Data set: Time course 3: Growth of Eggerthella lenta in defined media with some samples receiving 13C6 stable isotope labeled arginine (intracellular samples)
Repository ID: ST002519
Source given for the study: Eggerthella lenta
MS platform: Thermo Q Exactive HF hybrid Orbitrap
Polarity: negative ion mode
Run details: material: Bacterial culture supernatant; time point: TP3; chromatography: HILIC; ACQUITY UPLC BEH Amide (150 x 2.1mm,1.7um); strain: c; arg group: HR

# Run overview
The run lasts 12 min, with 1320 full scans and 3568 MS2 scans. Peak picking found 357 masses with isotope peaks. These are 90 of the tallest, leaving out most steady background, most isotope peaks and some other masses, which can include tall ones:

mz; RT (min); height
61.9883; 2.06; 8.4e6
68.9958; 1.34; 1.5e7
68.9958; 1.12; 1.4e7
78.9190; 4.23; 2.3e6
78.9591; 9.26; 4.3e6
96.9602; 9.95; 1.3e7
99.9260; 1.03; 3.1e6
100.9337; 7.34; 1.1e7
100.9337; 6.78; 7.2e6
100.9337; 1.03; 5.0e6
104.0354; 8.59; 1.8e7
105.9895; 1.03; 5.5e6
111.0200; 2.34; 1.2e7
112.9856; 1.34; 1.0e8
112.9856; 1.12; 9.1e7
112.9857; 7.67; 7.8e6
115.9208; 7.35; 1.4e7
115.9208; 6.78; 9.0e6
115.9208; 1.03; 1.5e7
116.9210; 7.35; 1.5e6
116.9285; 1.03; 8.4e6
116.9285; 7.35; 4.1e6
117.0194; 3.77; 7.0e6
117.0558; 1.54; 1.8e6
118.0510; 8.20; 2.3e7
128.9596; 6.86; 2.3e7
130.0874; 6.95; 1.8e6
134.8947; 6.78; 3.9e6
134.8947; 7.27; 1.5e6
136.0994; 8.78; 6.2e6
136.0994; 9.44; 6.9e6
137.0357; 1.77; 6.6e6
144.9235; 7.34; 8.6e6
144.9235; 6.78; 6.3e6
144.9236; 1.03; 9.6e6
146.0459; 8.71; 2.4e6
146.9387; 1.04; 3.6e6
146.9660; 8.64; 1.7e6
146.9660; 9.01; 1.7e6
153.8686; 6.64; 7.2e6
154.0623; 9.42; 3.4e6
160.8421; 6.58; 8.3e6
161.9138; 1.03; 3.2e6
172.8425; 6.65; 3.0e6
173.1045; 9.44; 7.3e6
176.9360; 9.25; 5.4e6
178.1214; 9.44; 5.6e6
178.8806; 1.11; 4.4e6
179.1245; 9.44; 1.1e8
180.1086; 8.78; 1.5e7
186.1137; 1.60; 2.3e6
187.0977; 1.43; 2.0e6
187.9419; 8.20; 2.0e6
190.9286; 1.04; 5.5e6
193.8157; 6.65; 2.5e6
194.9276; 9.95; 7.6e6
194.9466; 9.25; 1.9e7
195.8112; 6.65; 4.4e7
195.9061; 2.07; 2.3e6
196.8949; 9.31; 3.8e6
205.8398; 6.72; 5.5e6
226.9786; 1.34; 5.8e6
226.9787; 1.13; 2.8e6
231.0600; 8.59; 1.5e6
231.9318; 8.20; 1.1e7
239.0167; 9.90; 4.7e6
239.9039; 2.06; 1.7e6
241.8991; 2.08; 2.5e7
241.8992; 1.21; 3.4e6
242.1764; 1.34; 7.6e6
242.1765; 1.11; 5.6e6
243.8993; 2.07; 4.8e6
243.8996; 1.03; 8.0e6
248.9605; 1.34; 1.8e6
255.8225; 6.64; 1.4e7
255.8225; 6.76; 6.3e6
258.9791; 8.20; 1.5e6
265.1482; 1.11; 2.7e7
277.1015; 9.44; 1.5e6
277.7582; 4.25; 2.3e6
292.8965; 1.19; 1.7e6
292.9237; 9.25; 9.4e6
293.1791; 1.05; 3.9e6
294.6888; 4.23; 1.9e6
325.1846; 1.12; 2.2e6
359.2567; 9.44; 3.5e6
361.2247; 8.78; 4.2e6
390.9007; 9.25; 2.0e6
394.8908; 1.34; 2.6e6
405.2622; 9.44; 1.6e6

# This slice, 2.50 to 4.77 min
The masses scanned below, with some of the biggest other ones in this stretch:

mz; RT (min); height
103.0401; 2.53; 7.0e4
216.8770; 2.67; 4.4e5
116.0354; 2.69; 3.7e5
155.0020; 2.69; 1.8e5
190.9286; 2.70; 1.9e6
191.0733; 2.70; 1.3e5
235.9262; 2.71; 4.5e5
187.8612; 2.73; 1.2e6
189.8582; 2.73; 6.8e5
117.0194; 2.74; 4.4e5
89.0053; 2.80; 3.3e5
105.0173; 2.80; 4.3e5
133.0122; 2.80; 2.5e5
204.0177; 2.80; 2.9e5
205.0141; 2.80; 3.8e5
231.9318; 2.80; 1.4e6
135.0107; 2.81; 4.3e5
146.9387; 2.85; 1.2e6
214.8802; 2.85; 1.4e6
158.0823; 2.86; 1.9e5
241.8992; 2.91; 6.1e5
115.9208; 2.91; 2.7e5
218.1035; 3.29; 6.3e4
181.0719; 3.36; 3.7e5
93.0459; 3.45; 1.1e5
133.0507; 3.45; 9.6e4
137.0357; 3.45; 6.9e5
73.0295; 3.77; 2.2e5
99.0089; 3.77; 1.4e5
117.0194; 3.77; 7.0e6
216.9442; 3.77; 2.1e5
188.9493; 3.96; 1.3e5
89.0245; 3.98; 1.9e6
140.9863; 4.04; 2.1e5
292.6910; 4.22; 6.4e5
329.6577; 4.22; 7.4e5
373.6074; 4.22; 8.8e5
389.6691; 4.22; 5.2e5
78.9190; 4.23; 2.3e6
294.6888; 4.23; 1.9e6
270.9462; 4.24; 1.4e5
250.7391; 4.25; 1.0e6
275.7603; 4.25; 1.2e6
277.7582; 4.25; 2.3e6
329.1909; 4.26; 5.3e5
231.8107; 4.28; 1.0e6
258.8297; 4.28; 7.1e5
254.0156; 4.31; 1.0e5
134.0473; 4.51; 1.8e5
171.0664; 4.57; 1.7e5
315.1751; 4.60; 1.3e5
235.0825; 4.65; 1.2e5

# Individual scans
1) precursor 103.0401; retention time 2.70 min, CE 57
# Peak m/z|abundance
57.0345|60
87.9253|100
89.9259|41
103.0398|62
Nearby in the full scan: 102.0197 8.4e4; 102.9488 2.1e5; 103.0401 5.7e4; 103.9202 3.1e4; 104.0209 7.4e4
Losses from the precursor: CH2O2 to 57.0345. Composition C4H7O3-; not identified further. Some main peaks are unassigned, so the spectrum may be mixed. The spectrum may be mixed.

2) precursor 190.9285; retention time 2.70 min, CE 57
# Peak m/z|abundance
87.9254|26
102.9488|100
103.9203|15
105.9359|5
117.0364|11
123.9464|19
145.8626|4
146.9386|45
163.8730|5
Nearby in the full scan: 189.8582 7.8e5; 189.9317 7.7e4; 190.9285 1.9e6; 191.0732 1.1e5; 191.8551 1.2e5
Likely inorganic or metal-containing ion. Estimated probability 0.80.

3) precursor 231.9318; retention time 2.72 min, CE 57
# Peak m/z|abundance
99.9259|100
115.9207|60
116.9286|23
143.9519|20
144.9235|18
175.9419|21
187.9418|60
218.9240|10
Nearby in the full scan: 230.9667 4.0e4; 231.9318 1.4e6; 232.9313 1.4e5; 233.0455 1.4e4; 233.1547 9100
Likely inorganic or metal-containing ion. Estimated probability 0.80.

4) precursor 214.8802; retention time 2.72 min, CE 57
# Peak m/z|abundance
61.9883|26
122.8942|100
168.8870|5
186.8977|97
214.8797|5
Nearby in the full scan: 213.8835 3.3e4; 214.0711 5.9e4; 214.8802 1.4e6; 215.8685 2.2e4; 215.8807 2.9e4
Likely inorganic or metal-containing ion. Estimated probability 0.80.

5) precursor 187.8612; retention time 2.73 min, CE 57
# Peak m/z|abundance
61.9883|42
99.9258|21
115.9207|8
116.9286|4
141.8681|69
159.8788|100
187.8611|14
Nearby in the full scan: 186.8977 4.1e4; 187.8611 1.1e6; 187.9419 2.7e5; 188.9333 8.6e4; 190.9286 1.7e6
Likely inorganic or metal-containing ion. Estimated probability 0.80.

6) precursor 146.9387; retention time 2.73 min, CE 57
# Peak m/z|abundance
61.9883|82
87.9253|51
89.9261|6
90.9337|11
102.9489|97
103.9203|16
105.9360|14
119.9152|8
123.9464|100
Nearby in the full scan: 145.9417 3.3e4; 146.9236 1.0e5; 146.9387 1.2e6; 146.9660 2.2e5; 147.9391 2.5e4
Likely inorganic or metal-containing ion. Estimated probability 0.80.

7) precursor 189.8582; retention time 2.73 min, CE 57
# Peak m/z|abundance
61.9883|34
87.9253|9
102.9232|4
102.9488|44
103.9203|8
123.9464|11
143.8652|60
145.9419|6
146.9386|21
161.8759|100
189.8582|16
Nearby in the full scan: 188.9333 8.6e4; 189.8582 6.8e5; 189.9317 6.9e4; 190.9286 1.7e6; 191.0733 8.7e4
Likely inorganic or metal-containing ion. Estimated probability 0.80.

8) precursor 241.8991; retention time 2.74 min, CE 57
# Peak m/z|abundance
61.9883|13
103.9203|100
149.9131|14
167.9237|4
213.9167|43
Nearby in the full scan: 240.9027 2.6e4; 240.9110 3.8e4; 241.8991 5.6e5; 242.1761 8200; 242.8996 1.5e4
Likely inorganic or metal-containing ion. Estimated probability 0.80.

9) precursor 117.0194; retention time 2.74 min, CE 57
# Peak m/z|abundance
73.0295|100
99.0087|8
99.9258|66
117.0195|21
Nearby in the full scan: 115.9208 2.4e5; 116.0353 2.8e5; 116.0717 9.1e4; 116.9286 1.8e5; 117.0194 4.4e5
Losses from the precursor: CO2 to 73.0295. Likely Succinic acid, O=C(O)CCC(=O)O (C4H6O4, [M-H]-). Estimated probability 0.75.
Ranked candidates for C4H6O4 [M-H]-: Succinic acid, O=C(O)CCC(=O)O: 0.75; something else: 0.25

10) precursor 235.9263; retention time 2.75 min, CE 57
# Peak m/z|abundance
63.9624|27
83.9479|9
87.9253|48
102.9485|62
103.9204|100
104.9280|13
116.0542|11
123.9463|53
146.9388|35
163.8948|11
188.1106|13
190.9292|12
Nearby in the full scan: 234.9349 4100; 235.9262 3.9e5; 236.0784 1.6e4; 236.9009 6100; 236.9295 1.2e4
Likely inorganic or metal-containing ion. Estimated probability 0.80.

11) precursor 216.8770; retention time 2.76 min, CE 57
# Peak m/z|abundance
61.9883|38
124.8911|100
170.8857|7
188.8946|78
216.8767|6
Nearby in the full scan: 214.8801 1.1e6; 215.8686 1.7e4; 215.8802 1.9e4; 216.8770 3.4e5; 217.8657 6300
Likely inorganic or metal-containing ion. Estimated probability 0.80.

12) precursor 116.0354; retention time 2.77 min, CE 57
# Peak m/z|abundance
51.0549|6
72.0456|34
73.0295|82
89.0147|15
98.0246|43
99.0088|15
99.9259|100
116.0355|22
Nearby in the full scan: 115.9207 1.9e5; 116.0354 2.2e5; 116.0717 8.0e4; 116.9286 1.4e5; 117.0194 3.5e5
Losses from the precursor: H2O to 98.0246, HNCO to 73.0295, CO2 to 72.0456. Composition C4H6NO3-; not identified further. Estimated probability 1.00. The spectrum may be mixed.

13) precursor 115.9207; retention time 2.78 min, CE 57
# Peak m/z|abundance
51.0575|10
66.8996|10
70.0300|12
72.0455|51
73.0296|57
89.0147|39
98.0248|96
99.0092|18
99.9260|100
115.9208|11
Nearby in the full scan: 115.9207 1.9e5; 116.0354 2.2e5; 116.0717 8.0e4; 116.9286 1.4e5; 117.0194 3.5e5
Unknown. The spectrum may be mixed.

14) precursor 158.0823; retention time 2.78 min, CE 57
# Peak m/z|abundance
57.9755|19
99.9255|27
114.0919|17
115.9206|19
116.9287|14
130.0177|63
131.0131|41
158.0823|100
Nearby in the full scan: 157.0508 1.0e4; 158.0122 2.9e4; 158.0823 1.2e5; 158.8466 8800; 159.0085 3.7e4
Likely inorganic or metal-containing ion. A better scan would help confirm this. Estimated probability 0.78.

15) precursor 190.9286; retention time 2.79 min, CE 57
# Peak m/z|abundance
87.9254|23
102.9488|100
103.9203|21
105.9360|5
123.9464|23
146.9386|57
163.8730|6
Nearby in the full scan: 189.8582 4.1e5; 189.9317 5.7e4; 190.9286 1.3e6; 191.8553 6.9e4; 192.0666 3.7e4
Likely inorganic or metal-containing ion. Estimated probability 0.80.

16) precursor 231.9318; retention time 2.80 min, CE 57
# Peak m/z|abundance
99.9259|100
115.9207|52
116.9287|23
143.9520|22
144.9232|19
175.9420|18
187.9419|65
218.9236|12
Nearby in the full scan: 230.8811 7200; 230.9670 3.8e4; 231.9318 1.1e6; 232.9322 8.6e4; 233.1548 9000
Likely inorganic or metal-containing ion. Estimated probability 0.80.

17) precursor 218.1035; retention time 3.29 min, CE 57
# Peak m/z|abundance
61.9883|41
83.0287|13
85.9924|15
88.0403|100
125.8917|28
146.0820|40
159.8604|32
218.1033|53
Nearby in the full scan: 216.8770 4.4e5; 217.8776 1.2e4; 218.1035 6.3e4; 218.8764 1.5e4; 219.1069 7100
Composition C9H16NO5-; not identified further. Estimated probability 1.00.

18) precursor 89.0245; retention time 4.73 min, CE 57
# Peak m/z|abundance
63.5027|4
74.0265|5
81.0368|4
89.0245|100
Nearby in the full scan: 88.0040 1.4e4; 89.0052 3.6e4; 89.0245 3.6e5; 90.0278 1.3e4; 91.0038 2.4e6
Composition C3H5O3-; not identified further. A better scan would help confirm this.

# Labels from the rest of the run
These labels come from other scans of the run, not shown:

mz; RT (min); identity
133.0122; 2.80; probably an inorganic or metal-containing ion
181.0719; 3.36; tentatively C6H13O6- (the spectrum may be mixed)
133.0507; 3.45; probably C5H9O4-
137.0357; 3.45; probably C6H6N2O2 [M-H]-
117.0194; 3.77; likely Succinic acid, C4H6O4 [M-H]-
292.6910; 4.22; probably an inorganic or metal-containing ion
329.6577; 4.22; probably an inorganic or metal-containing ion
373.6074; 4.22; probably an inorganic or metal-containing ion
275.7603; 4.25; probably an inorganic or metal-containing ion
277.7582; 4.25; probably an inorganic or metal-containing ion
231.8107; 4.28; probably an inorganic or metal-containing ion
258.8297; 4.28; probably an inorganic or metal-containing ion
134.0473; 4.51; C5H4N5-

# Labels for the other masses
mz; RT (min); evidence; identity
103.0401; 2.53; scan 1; probably C4H7O3- (the spectrum may be mixed)
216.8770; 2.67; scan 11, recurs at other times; probably an inorganic or metal-containing ion (perhaps background, or a peak's tail)
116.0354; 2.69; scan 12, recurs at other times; C4H6NO3- (the spectrum may be mixed) (perhaps background, or a peak's tail)
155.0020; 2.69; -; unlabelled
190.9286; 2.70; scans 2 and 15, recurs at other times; probably an inorganic or metal-containing ion (perhaps background, or a peak's tail)
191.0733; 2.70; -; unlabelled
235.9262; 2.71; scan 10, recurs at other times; probably an inorganic or metal-containing ion (perhaps background, or a peak's tail)
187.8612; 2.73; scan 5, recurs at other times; probably an inorganic or metal-containing ion (perhaps background, or a peak's tail)
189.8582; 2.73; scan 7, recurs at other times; probably an inorganic or metal-containing ion (perhaps background, or a peak's tail)
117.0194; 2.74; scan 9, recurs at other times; likely Succinic acid, C4H6O4 [M-H]- (perhaps background, or a peak's tail)
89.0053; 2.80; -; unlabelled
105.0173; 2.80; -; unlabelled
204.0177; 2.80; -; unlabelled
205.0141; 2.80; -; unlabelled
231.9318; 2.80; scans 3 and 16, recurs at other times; probably an inorganic or metal-containing ion (perhaps background, or a peak's tail)
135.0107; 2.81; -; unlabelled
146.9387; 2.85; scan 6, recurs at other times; probably an inorganic or metal-containing ion (perhaps background, or a peak's tail)
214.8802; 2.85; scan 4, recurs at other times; probably an inorganic or metal-containing ion (perhaps background, or a peak's tail)
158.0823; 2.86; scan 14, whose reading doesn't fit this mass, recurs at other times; unlabelled (perhaps background, or a peak's tail)
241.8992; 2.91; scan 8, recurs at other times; probably an inorganic or metal-containing ion (perhaps background, or a peak's tail)
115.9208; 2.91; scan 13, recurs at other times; unlabelled (perhaps background, or a peak's tail)
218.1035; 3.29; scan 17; C9H16NO5-
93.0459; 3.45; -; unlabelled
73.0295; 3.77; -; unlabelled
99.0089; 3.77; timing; probably [M-H-H2O]- of the molecule that gives 117.0194 (likely Succinic acid)
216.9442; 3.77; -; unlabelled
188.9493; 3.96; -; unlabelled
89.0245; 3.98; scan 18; probably C3H5O3-
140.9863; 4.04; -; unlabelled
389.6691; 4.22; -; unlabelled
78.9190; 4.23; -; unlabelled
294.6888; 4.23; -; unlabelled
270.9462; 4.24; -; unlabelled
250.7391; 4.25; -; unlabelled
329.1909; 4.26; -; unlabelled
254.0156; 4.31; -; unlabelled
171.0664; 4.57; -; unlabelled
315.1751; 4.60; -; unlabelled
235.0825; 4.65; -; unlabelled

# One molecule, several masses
- At 3.77 min, 2 masses probably come from one molecule, likely Succinic acid (C4H6O4): 117.0194 [M-H]- and 99.0089 [M-H-H2O]-.